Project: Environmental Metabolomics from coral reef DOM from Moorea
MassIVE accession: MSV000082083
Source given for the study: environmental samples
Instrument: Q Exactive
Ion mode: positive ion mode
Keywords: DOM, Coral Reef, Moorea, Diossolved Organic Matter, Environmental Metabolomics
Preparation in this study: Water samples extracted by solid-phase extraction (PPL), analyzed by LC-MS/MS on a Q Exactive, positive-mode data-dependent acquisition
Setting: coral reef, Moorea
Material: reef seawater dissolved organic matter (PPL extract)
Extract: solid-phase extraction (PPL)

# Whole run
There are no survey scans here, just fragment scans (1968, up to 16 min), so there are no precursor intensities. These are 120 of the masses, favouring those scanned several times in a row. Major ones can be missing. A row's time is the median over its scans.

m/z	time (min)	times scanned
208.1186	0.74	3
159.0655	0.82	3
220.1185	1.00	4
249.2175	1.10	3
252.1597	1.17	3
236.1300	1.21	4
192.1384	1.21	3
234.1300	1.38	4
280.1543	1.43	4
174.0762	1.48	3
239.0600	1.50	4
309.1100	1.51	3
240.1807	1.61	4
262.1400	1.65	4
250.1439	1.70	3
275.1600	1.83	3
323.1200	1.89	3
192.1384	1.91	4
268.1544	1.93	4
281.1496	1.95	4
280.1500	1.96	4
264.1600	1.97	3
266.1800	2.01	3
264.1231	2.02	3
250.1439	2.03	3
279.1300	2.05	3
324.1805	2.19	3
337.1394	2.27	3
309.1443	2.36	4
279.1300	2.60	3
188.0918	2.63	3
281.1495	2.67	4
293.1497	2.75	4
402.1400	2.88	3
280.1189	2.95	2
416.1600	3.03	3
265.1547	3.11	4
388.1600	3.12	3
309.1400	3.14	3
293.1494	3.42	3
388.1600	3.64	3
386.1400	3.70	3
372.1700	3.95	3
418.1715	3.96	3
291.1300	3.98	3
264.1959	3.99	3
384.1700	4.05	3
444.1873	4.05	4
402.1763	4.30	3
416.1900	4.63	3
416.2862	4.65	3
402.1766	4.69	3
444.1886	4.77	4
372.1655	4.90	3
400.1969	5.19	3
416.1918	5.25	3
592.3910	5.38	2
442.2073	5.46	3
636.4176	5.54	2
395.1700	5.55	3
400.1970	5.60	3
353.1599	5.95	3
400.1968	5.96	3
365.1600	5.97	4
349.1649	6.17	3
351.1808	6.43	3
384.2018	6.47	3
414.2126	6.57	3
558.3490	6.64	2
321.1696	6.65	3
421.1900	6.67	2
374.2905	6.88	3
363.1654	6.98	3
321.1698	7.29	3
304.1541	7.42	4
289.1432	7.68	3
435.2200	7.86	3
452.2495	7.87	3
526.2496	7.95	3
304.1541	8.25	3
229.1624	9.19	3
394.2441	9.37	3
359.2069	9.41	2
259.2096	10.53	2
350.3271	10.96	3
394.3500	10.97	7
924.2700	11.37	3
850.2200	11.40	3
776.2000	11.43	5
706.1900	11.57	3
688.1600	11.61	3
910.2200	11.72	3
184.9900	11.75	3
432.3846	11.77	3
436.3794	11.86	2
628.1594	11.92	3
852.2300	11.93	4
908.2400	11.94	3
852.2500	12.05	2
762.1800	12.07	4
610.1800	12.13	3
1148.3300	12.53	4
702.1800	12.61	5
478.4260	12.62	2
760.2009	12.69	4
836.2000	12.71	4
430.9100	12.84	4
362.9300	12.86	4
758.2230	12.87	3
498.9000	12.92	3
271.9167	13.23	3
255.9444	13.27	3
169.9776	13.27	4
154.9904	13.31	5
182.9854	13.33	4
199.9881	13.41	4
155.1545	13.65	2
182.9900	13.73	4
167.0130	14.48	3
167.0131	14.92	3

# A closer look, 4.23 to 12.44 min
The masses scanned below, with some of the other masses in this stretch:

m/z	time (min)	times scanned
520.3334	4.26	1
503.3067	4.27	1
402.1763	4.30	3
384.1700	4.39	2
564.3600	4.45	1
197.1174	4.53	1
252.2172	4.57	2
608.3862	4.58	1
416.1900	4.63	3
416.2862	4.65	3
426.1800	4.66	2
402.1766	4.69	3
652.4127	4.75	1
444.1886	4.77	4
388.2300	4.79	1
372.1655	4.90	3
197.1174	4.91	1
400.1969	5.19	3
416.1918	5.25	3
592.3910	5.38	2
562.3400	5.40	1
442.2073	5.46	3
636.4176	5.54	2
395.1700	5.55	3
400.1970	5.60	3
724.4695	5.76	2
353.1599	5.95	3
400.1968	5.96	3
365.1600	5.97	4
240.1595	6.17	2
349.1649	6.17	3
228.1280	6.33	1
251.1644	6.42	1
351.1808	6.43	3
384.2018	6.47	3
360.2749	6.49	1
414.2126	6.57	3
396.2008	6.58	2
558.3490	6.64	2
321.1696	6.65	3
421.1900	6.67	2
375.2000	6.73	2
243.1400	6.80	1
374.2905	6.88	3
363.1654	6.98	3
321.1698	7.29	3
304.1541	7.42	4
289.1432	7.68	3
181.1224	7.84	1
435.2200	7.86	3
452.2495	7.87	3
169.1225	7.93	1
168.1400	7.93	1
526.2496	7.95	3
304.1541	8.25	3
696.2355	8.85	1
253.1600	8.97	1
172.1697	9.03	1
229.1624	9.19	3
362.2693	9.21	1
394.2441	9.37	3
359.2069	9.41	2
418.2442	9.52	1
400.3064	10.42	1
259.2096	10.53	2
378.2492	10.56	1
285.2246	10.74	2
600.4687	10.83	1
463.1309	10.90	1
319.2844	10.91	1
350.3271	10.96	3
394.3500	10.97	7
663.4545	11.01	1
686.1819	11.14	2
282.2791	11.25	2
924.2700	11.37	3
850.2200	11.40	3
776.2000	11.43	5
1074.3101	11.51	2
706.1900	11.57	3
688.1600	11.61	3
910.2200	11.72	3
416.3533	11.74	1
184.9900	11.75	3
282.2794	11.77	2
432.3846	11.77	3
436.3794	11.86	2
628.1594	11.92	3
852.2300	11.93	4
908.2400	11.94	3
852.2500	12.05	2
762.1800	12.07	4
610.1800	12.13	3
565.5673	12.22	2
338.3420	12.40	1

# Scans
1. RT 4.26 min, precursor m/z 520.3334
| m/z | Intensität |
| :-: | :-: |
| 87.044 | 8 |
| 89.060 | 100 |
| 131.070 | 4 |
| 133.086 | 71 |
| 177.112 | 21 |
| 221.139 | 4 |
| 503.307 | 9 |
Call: [M+NH4]+, C22H46O12, OCCOCCOCCOCCOCCOCCOCCOCCOCCOCCOCCO, undecaethylene glycol [level 2]. Class: Organic oxygen compounds > Organooxygen compounds.
Peak assignments: m/z 503.307 C22H47O12+; m/z 221.139 C10H21O5+ (*CCOCCOCCOCCOCCO); m/z 177.112 C8H17O4+ (*CCOCCOCCOCCO); m/z 133.086 C6H13O3+ (*CCOCCOCCO); m/z 131.070 C6H11O3+; m/z 89.060 C4H9O2+ (*CCOCCO); m/z 87.044 C4H7O2+

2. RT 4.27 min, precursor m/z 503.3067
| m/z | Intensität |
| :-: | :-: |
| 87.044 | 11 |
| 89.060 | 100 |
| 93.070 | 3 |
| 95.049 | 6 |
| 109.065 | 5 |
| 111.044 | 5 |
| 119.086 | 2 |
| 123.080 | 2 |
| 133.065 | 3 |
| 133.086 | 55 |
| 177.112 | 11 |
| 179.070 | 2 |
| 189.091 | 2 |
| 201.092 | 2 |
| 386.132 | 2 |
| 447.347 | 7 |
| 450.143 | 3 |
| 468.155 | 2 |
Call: Appears at about the same time as scan 1, and together they fit one molecule, C22H46O12, as [M+NH4]+ there and [M+H]+ here. C22H46O12, [M+H]+: undecaethylene glycol or an isomer (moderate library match). OCCOCCOCCOCCOCCOCCOCCOCCOCCOCCOCCO. Compound class: Organic oxygen compounds > Organooxygen compounds.
Peak assignments: m/z 177.112 C8H17O4+; m/z 133.086 C6H13O3+; m/z 89.060 C4H9O2+; m/z 87.044 C4H7O2+

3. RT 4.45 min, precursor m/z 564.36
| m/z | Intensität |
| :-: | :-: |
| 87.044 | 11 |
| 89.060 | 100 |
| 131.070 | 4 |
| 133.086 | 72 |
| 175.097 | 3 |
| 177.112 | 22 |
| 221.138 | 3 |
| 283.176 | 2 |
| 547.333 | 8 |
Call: Neutral formula C24H50O13 ([M+NH4]+); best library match dodecaethylene glycol, SMILES OCCOCCOCCOCCOCCOCCOCCOCCOCCOCCOCCOCCO.
Peak assignments: m/z 547.333 C24H51O13+; m/z 221.138 C10H21O5+ (*CCOCCOCCOCCOCCO); m/z 177.112 C8H17O4+ (*CCOCCOCCOCCO); m/z 175.097 C8H15O4+; m/z 133.086 C6H13O3+ (*CCOCCOCCO); m/z 131.070 C6H11O3+; m/z 89.060 C4H9O2+ (*CCOCCO); m/z 87.044 C4H7O2+

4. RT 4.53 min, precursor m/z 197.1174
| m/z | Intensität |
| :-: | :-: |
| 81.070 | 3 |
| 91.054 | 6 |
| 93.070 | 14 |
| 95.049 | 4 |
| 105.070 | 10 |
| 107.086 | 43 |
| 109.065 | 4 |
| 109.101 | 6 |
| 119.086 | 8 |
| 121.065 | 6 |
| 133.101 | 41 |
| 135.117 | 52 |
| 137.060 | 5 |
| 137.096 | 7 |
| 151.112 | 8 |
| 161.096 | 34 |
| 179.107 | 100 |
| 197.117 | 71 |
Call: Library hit: Loliolide; C11H16O3; [M+H]+; CC1(C)CC(O)CC2(C)OC(=O)C=C12. Belongs to Organoheterocyclic compounds / Benzofurans.
Peak assignments: m/z 197.117 C11H17O3+ precursor; m/z 179.107 C11H15O2+; m/z 161.096 C11H13O+; m/z 151.112 C10H15O+; m/z 137.096 C9H13O+; m/z 137.060 C8H9O2+; m/z 135.117 C10H15+; m/z 133.101 C10H13+; m/z 121.065 C8H9O+; m/z 119.086 C9H11+; m/z 109.101 C8H13+; m/z 109.065 C7H9O+; m/z 107.086 C8H11+; m/z 105.070 C8H9+; m/z 95.049 C6H7O+; m/z 93.070 C7H9+; m/z 91.054 C7H7+; m/z 81.070 C6H9+

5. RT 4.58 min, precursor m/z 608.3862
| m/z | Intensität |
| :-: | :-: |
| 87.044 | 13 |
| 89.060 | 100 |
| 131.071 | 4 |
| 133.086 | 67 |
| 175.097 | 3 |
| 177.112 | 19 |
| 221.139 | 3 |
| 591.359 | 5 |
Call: C26H54O14, [M+NH4]+: HO-PEG13-OH or an isomer (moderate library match). OCCOCCOCCOCCOCCOCCOCCOCCOCCOCCOCCOCCOCCO.
Peak assignments: m/z 221.139 C10H21O5+; m/z 177.112 C8H17O4+; m/z 133.086 C6H13O3+; m/z 89.060 C4H9O2+; m/z 87.044 C4H7O2+

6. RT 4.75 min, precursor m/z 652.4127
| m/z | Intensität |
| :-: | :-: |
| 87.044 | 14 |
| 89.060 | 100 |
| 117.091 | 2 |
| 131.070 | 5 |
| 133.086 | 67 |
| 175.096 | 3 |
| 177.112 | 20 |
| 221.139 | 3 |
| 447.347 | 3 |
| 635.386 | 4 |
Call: [M+NH4]+ of C28H58O15. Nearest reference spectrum HO-PEG14-OH, OCCOCCOCCOCCOCCOCCOCCOCCOCCOCCOCCOCCOCCOCCO; the fit is partial, so an isomer is as likely.
Peak assignments: m/z 635.386 C28H59O15+; m/z 221.139 C10H21O5+; m/z 177.112 C8H17O4+; m/z 175.096 C8H15O4+; m/z 133.086 C6H13O3+; m/z 131.070 C6H11O3+; m/z 117.091 C6H13O2+; m/z 89.060 C4H9O2+; m/z 87.044 C4H7O2+

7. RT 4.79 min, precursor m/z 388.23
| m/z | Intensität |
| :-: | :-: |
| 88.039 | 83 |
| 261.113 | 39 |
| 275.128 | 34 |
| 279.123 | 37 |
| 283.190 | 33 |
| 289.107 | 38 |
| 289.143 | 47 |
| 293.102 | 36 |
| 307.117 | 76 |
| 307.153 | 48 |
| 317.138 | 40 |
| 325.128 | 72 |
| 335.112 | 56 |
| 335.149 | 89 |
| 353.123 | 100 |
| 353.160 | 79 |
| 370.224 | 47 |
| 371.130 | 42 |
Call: Small ions: 88.039 C3H6NO2+. No formula scored well. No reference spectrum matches.

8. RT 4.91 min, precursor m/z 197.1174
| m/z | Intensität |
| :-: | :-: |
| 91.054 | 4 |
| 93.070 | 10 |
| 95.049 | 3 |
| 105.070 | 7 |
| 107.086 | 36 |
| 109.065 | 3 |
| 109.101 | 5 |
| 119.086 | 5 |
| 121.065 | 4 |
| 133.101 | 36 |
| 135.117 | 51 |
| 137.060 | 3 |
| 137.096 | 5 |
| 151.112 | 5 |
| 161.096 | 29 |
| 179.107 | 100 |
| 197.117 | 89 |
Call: Loliolide, C11H16O3, [M+H]+, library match (level 2). SMILES CC1(C)CC(O)CC2(C)OC(=O)C=C12. Compound class: Organoheterocyclic compounds > Benzofurans.
Peak assignments: m/z 197.117 C11H17O3+ precursor; m/z 179.107 C11H15O2+; m/z 161.096 C11H13O+; m/z 151.112 C10H15O+; m/z 137.096 C9H13O+; m/z 137.060 C8H9O2+; m/z 135.117 C10H15+; m/z 133.101 C10H13+; m/z 121.065 C8H9O+; m/z 119.086 C9H11+; m/z 109.101 C8H13+; m/z 109.065 C7H9O+; m/z 107.086 C8H11+; m/z 105.070 C8H9+; m/z 95.049 C6H7O+; m/z 93.070 C7H9+; m/z 91.054 C7H7+

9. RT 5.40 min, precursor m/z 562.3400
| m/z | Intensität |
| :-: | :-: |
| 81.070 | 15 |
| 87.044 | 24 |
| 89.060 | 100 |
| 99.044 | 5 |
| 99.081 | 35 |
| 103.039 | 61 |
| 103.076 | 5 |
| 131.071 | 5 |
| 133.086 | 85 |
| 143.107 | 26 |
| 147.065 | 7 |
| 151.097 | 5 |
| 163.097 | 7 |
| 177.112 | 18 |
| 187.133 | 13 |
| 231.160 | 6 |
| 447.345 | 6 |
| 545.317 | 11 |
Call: Small ions: 163.097 C7H15O4+, 151.097 C6H15O4+, 147.065 C6H11O4+, 143.107 C8H15O2+, 133.086 C6H13O3+, 103.039 C4H7O3+, 99.081 C6H11O+, 89.060 C4H9O2+, 87.044 C4H7O2+, 81.070 C6H9+. No formula scored well. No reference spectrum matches.

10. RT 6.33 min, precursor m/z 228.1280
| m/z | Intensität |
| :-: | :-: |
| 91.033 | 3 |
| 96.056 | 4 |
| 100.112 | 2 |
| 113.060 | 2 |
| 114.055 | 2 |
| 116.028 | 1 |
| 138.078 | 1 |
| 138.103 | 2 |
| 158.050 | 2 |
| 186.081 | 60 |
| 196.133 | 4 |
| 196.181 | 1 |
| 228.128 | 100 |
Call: Putatively Ametryn (C9H17N5S, [M+H]+): CCNc1nc(NC(C)C)nc(SC)n1. (Triazines).
Peak assignments: m/z 228.128 C9H18N5S+ precursor; m/z 186.081 C6H12N5S+; m/z 138.103 C7H12N3+; m/z 138.078 C5H8N5+; m/z 116.028 C3H6N3S+; m/z 96.056 C4H6N3+; m/z 91.033 C2H7N2S+

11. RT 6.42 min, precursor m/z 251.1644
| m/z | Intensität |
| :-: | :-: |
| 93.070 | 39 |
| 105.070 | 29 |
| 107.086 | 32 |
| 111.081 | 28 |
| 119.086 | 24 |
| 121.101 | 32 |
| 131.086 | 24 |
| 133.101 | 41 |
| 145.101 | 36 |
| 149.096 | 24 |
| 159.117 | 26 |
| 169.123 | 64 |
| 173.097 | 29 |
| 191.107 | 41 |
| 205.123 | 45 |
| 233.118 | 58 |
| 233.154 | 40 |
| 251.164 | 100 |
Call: Small ions: 169.123 C10H17O2+, 159.117 C12H15+, 149.096 C10H13O+, 145.101 C11H13+, 133.101 C10H13+, 131.086 C10H11+, 121.101 C9H13+, 119.086 C9H11+, 111.081 C7H11O+, 107.086 C8H11+, 105.070 C8H9+, 93.070 C7H9+. No formula scored well. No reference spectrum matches.

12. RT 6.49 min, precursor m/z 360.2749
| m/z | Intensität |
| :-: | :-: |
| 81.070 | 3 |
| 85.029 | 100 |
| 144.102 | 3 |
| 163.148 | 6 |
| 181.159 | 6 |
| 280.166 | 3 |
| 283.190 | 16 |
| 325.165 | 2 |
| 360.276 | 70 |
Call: Fragments are those of a acylcarnitine. Mass fits CAR 12:0;O, C19H37NO5, as [M+H]+.
Peak assignments: m/z 360.276 C19H38NO5+ precursor; m/z 283.190 C16H27O4+; m/z 181.159 C12H21O+; m/z 163.148 C12H19+; m/z 85.029 C4H5O2+

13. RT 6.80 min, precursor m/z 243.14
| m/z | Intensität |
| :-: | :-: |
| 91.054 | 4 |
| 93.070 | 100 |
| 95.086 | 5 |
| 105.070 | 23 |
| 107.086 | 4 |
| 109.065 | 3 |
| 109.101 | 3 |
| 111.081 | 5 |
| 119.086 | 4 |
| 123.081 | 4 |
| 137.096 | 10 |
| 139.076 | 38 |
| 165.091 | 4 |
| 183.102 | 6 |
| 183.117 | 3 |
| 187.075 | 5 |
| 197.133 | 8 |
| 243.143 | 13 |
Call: Small ions: 139.076 C8H11O2+, 137.096 C9H13O+, 111.081 C7H11O+, 105.070 C8H9+, 95.086 C7H11+, 93.070 C7H9+. No formula scored well. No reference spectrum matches.

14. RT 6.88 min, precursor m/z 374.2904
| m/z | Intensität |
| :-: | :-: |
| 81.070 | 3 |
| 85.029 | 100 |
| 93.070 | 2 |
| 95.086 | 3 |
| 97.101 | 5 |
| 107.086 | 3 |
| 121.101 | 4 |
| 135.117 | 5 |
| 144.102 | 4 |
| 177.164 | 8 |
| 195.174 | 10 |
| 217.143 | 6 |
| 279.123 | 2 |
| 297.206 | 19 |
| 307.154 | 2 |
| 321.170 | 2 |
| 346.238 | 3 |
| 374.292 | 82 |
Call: Level 3: CAR 13:0;O | C20H39NO5 | [M+H]+.
Peak assignments: m/z 374.292 C20H40NO5+ precursor; m/z 297.206 C17H29O4+; m/z 217.143 C11H21O4+; m/z 195.174 C13H23O+; m/z 177.164 C13H21+; m/z 135.117 C10H15+; m/z 97.101 C7H13+; m/z 85.029 C4H5O2+

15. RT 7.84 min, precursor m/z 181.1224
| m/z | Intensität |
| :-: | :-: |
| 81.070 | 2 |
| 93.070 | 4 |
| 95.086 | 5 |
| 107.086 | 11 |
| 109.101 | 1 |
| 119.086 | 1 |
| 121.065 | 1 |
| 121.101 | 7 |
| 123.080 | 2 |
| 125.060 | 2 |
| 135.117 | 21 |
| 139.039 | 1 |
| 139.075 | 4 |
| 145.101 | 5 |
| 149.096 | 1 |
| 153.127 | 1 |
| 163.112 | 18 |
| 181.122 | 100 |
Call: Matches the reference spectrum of Dihydroactinidiolide. Formula C11H16O2, ion [M+H]+, structure CC1(C)CCCC2(C)OC(=O)C=C12.
Peak assignments: m/z 181.122 C11H17O2+ precursor; m/z 163.112 C11H15O+; m/z 153.127 C10H17O+; m/z 145.101 C11H13+; m/z 139.075 C8H11O2+; m/z 135.117 C10H15+; m/z 125.060 C7H9O2+; m/z 123.080 C8H11O+; m/z 121.101 C9H13+; m/z 121.065 C8H9O+; m/z 119.086 C9H11+; m/z 109.101 C8H13+; m/z 107.086 C8H11+; m/z 95.086 C7H11+; m/z 93.070 C7H9+; m/z 81.070 C6H9+

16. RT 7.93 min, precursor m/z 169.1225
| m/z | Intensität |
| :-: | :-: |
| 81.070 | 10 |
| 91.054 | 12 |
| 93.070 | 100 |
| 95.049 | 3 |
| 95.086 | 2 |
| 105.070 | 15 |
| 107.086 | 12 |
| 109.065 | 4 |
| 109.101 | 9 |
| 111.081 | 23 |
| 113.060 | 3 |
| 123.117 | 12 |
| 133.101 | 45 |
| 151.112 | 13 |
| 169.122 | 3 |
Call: Tentative: Geranic acid (C10H16O2, [M+H]+), CC(C)=CCCC(C)=CC(=O)O, or a close isomer.
Peak assignments: m/z 169.122 C10H17O2+ precursor; m/z 151.112 C10H15O+; m/z 133.101 C10H13+; m/z 123.117 C9H15+; m/z 113.060 C6H9O2+; m/z 111.081 C7H11O+; m/z 109.101 C8H13+; m/z 109.065 C7H9O+; m/z 107.086 C8H11+; m/z 105.070 C8H9+; m/z 95.086 C7H11+; m/z 95.049 C6H7O+; m/z 93.070 C7H9+; m/z 91.054 C7H7+; m/z 81.070 C6H9+

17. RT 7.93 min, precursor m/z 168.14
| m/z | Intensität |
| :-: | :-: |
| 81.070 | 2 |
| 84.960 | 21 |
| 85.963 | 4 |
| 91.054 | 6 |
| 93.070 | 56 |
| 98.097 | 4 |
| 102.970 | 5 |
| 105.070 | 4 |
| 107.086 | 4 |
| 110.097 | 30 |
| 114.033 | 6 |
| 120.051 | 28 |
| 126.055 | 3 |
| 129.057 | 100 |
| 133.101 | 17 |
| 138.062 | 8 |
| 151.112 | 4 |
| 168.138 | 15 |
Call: Small ions: 110.097 C7H12N+, 93.070 C7H9+. No formula scored well. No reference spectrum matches.

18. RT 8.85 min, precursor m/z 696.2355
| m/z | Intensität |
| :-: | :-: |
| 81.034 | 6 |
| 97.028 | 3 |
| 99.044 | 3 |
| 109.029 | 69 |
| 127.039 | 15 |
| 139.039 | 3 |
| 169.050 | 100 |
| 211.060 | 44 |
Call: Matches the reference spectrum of Sucrose octaacetate. Formula C28H38O19, ion [M+NH4]+, structure CC(=O)OCC1OC(OC2(COC(C)=O)OC(COC(C)=O)C(OC(C)=O)C2OC(C)=O)C(OC(C)=O)C(OC(C)=O)C1OC(C)=O. No standard was run, so an isomer is possible. Belongs to Organic oxygen compounds / Organooxygen compounds.
Peak assignments: m/z 211.060 C10H11O5+; m/z 169.050 C8H9O4+; m/z 139.039 C7H7O3+; m/z 127.039 C6H7O3+; m/z 109.029 C6H5O2+

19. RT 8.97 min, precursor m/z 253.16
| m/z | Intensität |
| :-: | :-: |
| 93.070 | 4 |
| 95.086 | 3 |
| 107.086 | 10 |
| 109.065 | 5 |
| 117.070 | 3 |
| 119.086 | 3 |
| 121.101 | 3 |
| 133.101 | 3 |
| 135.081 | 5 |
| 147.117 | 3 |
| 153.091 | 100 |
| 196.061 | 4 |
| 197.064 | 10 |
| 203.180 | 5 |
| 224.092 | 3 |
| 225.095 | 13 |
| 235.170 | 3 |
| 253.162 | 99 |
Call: Small ions: 135.081 C9H11O+, 109.065 C7H9O+, 107.086 C8H11+. No formula scored well. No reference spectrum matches.

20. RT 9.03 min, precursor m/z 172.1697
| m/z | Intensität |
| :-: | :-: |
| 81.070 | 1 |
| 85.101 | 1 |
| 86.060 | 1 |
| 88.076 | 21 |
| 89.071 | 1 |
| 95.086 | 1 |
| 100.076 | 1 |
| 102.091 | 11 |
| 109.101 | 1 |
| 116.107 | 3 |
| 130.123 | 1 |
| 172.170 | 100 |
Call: C10H21NO, [M+H]+: CCCCCNC(=O)CCCC or an isomer (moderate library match).
Peak assignments: m/z 172.170 C10H22NO+ precursor; m/z 130.123 C7H16NO+; m/z 116.107 C6H14NO+; m/z 109.101 C8H13+; m/z 102.091 C5H12NO+; m/z 100.076 C5H10NO+; m/z 95.086 C7H11+; m/z 88.076 C4H10NO+; m/z 86.060 C4H8NO+; m/z 85.101 C6H13+; m/z 81.070 C6H9+

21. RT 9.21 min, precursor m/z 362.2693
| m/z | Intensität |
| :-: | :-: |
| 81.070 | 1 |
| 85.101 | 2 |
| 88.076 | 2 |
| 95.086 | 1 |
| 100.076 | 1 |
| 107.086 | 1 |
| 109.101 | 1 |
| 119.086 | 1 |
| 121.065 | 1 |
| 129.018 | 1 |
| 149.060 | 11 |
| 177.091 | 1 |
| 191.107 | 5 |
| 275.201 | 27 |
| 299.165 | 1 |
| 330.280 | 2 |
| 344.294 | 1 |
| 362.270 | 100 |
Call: Small ions: 88.076 C4H10NO+, 85.101 C6H13+. No formula scored well. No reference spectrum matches.

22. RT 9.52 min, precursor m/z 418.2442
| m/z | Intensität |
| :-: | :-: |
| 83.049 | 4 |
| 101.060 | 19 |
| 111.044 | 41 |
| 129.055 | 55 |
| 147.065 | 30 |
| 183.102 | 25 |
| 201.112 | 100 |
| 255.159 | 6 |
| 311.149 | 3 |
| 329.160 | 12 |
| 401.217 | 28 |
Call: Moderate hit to (AA-BD)2 cylic, O=C1CCCCC(=O)OCCCCOC(=O)CCCCC(=O)OCCCCO1; C20H32O8 as [M+NH4]+. The formula is firmer than the structure.
Peak assignments: m/z 401.217 C20H33O8+; m/z 255.159 C14H23O4+; m/z 201.112 C10H17O4+; m/z 183.102 C10H15O3+; m/z 147.065 C6H11O4+; m/z 129.055 C6H9O3+; m/z 111.044 C6H7O2+; m/z 101.060 C5H9O2+; m/z 83.049 C5H7O+

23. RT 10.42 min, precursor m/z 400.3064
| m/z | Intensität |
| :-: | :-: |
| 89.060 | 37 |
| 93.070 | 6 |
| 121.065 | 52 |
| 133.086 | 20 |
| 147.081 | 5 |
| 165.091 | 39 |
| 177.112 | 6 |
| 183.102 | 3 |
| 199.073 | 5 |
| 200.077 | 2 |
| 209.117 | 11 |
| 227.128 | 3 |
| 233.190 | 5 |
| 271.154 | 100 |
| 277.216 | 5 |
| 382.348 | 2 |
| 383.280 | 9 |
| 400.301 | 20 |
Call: Tentative: misoprostol (C22H38O5, [M+NH4]+), CC(O)(CC=CC1C(O)CC(=O)C1CCCCCCC(=O)OC)CCCC, or a close isomer. Alternative with the same formula: Unoprostone (CCCCCCCC(=O)CCC1C(O)CC(O)C1CC=CCCCC(=O)O).
Peak assignments: m/z 400.301 C22H42NO5+ precursor; m/z 271.154 C14H23O5+; m/z 165.091 C10H13O2+; m/z 121.065 C8H9O+

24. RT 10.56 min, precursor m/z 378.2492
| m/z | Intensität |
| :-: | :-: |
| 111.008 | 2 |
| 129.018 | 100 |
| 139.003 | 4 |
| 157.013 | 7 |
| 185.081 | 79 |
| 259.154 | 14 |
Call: Neutral formula C18H32O7 ([M+NH4]+); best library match Tributyl citrate, SMILES CCCCOC(=O)CC(O)(CC(=O)OCCCC)C(=O)OCCCC.
Peak assignments: m/z 259.154 C13H23O5+; m/z 185.081 C9H13O4+; m/z 157.013 C6H5O5+; m/z 129.018 C5H5O4+; m/z 111.008 C5H3O3+

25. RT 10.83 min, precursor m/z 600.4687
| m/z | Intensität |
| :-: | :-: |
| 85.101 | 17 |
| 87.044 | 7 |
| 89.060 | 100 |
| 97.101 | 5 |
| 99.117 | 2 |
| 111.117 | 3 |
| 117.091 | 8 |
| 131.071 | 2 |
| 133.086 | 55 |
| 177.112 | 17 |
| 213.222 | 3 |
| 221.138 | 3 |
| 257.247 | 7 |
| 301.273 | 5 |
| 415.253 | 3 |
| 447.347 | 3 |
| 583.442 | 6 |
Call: Polidocanol, C30H62O10, [M+NH4]+, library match (level 2). SMILES C(CC)CCCCCCCCCOCCOCCOCCOCCOCCOCCOCCOCCOCCO Chain isomers are possible.
Peak assignments: m/z 583.442 C30H63O10+; m/z 415.253 C18H39O10+; m/z 301.273 C18H37O3+; m/z 257.247 C16H33O2+; m/z 221.138 C10H21O5+; m/z 213.222 C14H29O+; m/z 177.112 C8H17O4+; m/z 133.086 C6H13O3+; m/z 131.071 C6H11O3+; m/z 117.091 C6H13O2+; m/z 111.117 C8H15+; m/z 99.117 C7H15+; m/z 97.101 C7H13+; m/z 89.060 C4H9O2+; m/z 87.044 C4H7O2+; m/z 85.101 C6H13+

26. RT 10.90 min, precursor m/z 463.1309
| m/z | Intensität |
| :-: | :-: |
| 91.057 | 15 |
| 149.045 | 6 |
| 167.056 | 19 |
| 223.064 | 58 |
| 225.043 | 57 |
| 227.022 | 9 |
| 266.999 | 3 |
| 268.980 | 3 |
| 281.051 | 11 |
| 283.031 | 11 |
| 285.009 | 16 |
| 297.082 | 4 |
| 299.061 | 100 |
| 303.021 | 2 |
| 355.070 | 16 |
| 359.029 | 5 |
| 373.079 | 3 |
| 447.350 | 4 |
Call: Level 2: C23H25F3N2O5S | [M+H-2H2O]+ | CC1CN(c2ccc(OC(F)(F)F)cc2)CC(C)N1S(=O)(=O)c1cccc2c1CC(C(=O)O)C2.
Peak assignments: m/z 373.079 C19H12F3N2O3+; m/z 359.029 C17H9F2N2O3S+; m/z 355.070 C19H10F3N2O2+; m/z 303.021 C15H6F3N2S+; m/z 299.061 C16H13NO3S+•; m/z 297.082 C20H10FN2+; m/z 281.051 C16H11NO2S+•; m/z 91.057 C4H11S+

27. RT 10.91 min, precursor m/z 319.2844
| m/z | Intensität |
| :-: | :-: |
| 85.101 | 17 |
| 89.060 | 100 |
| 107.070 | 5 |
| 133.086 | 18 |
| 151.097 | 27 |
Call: Triethylene Glycol Monododecyl Ether, C18H38O4, [M+H]+, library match (level 2). SMILES CCCCCCCCCCCCOCCOCCOCCO Branching and double-bond position are not determined by this spectrum.
Peak assignments: m/z 151.097 C6H15O4+; m/z 107.070 C4H11O3+; m/z 85.101 C6H13+

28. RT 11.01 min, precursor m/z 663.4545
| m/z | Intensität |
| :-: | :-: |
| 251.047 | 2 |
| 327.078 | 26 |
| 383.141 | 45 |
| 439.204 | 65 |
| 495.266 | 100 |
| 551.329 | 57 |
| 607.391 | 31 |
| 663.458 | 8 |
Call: C42H63O4P, seen as [M+H]+. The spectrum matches Tris(2,4-di-tert-butylphenyl)phosphate, CC(C)(C)c1ccc(OP(=O)(Oc2ccc(C(C)(C)C)cc2C(C)(C)C)Oc2ccc(C(C)(C)C)cc2C(C)(C)C)c(C(C)(C)C)c1 (MSI level 2). Class: Organic phosphoric acids and derivatives.
Peak assignments: m/z 663.458 C42H64O4P+ precursor; m/z 607.391 C38H56O4P+; m/z 551.329 C34H48O4P+; m/z 495.266 C30H40O4P+; m/z 439.204 C26H32O4P+; m/z 383.141 C22H24O4P+

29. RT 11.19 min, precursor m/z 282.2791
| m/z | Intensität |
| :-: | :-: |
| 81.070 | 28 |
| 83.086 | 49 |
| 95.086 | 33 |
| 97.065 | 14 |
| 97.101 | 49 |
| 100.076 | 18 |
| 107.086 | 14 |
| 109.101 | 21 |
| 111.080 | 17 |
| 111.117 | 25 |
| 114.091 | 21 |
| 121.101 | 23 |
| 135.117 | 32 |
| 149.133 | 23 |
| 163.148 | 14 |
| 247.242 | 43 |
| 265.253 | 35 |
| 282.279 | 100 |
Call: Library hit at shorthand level: FA 18:1 amide | C18H35NO | [M+H]+. Belongs to fatty acid amide.
Peak assignments: m/z 282.279 C18H36NO+ precursor; m/z 265.253 C18H33O+; m/z 247.242 C18H31+; m/z 149.133 C11H17+; m/z 135.117 C10H15+; m/z 121.101 C9H13+; m/z 114.091 C6H12NO+; m/z 111.117 C8H15+; m/z 111.080 C7H11O+; m/z 109.101 C8H13+; m/z 107.086 C8H11+; m/z 100.076 C5H10NO+; m/z 97.101 C7H13+; m/z 97.065 C6H9O+; m/z 95.086 C7H11+; m/z 83.086 C6H11+; m/z 81.070 C6H9+

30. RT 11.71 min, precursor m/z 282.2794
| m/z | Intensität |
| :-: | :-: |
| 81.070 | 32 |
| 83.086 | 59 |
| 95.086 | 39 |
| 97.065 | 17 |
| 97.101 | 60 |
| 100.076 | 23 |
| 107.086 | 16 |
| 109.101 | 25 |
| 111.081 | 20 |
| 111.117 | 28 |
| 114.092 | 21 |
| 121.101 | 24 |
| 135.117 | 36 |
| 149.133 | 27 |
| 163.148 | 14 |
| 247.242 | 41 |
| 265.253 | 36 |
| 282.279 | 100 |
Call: Lipid FA 18:1 amide (C18H35NO, [M+H]+), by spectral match. Belongs to fatty acid amide.
Peak assignments: m/z 282.279 C18H36NO+ precursor; m/z 265.253 C18H33O+; m/z 247.242 C18H31+; m/z 149.133 C11H17+; m/z 135.117 C10H15+; m/z 121.101 C9H13+; m/z 114.092 C6H12NO+; m/z 111.117 C8H15+; m/z 111.081 C7H11O+; m/z 109.101 C8H13+; m/z 107.086 C8H11+; m/z 100.076 C5H10NO+; m/z 97.101 C7H13+; m/z 97.065 C6H9O+; m/z 95.086 C7H11+; m/z 83.086 C6H11+; m/z 81.070 C6H9+

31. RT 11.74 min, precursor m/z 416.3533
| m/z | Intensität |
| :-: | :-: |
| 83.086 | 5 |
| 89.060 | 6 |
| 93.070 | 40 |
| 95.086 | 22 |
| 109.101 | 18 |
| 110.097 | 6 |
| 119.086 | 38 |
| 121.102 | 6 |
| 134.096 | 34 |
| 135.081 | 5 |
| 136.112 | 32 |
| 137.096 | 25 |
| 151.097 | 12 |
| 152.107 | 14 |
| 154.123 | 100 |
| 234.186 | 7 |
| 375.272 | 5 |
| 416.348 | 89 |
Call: Small ions: 154.123 C9H16NO+, 152.107 C9H14NO+, 151.097 C6H15O4+, 137.096 C9H13O+, 136.112 C9H14N+, 135.081 C9H11O+, 134.096 C9H12N+, 121.102 C9H13+, 119.086 C9H11+, 110.097 C7H12N+, 109.101 C8H13+, 95.086 C7H11+, 93.070 C7H9+, 89.060 C4H9O2+, 83.086 C6H11+. No formula scored well. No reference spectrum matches.

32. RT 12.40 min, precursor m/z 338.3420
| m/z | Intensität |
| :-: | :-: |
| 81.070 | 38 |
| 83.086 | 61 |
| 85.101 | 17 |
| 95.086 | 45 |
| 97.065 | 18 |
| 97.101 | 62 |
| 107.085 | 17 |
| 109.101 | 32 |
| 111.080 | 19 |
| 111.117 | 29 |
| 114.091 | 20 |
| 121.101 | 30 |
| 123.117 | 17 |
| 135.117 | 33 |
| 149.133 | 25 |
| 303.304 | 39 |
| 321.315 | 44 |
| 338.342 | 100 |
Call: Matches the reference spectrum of FA 22:1 amide: C22H43NO, ion [M+H]+. Belongs to fatty acid amide.
Peak assignments: m/z 338.342 C22H44NO+ precursor; m/z 321.315 C22H41O+; m/z 303.304 C22H39+; m/z 149.133 C11H17+; m/z 135.117 C10H15+; m/z 123.117 C9H15+; m/z 121.101 C9H13+; m/z 114.091 C6H12NO+; m/z 111.117 C8H15+; m/z 111.080 C7H11O+; m/z 109.101 C8H13+; m/z 107.085 C8H11+; m/z 97.101 C7H13+; m/z 97.065 C6H9O+; m/z 95.086 C7H11+; m/z 85.101 C6H13+; m/z 83.086 C6H11+; m/z 81.070 C6H9+

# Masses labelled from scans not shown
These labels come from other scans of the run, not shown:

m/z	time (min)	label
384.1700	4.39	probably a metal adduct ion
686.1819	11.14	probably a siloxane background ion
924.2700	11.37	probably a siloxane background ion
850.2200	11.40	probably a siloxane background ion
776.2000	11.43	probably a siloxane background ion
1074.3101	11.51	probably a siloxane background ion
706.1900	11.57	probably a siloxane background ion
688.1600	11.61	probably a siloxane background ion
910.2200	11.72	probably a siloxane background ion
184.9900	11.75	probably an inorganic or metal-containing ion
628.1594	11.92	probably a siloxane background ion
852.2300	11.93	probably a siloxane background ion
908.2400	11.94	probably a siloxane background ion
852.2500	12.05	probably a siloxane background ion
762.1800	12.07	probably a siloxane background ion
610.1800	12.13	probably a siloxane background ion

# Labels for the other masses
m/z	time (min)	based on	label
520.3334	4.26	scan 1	putatively undecaethylene glycol, C22H46O12 [M+NH4]+, usually a lab contaminant
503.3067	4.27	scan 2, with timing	probably [M+H]+ of the molecule that gives 520.3334 (putatively undecaethylene glycol), usually a lab contaminant
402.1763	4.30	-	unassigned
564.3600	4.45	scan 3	putatively dodecaethylene glycol, C24H50O13 [M+NH4]+, usually a lab contaminant
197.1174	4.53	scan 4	putatively Loliolide, C11H16O3 [M+H]+
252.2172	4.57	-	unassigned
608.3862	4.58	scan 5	tentatively HO-PEG13-OH or an isomer, C26H54O14 [M+NH4]+, usually a lab contaminant
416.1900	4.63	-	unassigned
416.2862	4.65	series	likely a PEG-type polymer or detergent, one of a series 44.026 Da apart in neutral mass
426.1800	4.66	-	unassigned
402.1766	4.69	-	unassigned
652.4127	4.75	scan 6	tentatively HO-PEG14-OH or an isomer, C28H58O15 [M+NH4]+, usually a lab contaminant
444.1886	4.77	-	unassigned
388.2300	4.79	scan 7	unassigned
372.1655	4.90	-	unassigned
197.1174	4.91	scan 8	putatively Loliolide, C11H16O3 [M+H]+
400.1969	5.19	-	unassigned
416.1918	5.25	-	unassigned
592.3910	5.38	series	likely a PEG-type polymer or detergent, one of a series 44.026 Da apart in neutral mass
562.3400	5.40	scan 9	unassigned
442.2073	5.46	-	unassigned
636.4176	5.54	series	likely a PEG-type polymer or detergent, one of a series 44.026 Da apart in neutral mass
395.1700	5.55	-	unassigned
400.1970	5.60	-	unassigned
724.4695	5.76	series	likely a PEG-type polymer or detergent, one of a series 44.026 Da apart in neutral mass
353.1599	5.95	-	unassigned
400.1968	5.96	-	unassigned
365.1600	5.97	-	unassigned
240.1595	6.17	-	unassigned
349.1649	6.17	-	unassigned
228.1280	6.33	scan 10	putatively Ametryn, C9H17N5S [M+H]+
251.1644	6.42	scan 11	unassigned
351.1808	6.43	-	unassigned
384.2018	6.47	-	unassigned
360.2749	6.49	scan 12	CAR 12:0;O, C19H37NO5 [M+H]+
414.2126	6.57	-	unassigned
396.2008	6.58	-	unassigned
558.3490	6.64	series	likely a PEG-type polymer or detergent, one of a series 44.026 Da apart in neutral mass
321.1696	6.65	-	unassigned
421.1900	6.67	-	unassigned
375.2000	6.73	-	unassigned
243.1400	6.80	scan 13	unassigned
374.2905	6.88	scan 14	CAR 13:0;O, C20H39NO5 [M+H]+
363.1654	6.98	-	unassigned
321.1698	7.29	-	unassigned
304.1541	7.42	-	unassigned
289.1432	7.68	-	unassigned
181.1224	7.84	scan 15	putatively Dihydroactinidiolide, C11H16O2 [M+H]+
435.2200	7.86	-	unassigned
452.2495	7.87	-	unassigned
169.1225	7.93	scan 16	tentatively Geranic acid or an isomer, C10H16O2 [M+H]+
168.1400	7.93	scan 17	unassigned
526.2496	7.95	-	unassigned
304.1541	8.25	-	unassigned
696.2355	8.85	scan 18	putatively Sucrose octaacetate or an isomer, C28H38O19 [M+NH4]+
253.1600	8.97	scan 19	unassigned
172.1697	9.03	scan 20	tentatively CCCCCNC(=O)CCCC or an isomer, C10H21NO [M+H]+
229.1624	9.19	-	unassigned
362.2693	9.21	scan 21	unassigned
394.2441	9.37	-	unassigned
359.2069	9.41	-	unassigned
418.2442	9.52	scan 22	tentatively (AA-BD)2 cylic or an isomer, C20H32O8 [M+NH4]+, usually a lab contaminant
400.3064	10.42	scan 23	tentatively misoprostol or an isomer, C22H38O5 [M+NH4]+
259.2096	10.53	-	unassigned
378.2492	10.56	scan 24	putatively Tributyl citrate, C18H32O7 [M+NH4]+, usually a lab contaminant
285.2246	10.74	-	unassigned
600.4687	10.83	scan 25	putatively Polidocanol or an isomer, C30H62O10 [M+NH4]+, usually a lab contaminant
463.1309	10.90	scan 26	putatively CC1CN(c2ccc(OC(F)(F)F)cc2)CC(C)N1S(=O)(=O)c1cccc2c1CC(C(=O)O)C2, C23H25F3N2O5S [M+H-2H2O]+
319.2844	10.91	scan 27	putatively Triethylene Glycol Monododecyl Ether or an isomer, C18H38O4 [M+H]+, usually a lab contaminant
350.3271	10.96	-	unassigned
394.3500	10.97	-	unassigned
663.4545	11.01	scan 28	putatively Tris(2,4-di-tert-butylphenyl)phosphate, C42H63O4P [M+H]+, usually a lab contaminant
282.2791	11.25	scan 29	putatively FA 18:1 amide, C18H35NO [M+H]+, usually a lab contaminant
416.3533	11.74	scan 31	unassigned
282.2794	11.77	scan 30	putatively FA 18:1 amide, C18H35NO [M+H]+, usually a lab contaminant
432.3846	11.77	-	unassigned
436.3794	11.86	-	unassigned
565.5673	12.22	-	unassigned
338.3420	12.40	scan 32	putatively FA 22:1 amide, C22H43NO [M+H]+, usually a lab contaminant

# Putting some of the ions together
- At 4.26 min, 2 masses probably come from one molecule, putatively undecaethylene glycol (C22H46O12), usually a lab contaminant: 520.3334 [M+NH4]+ and 503.3067 [M+H]+.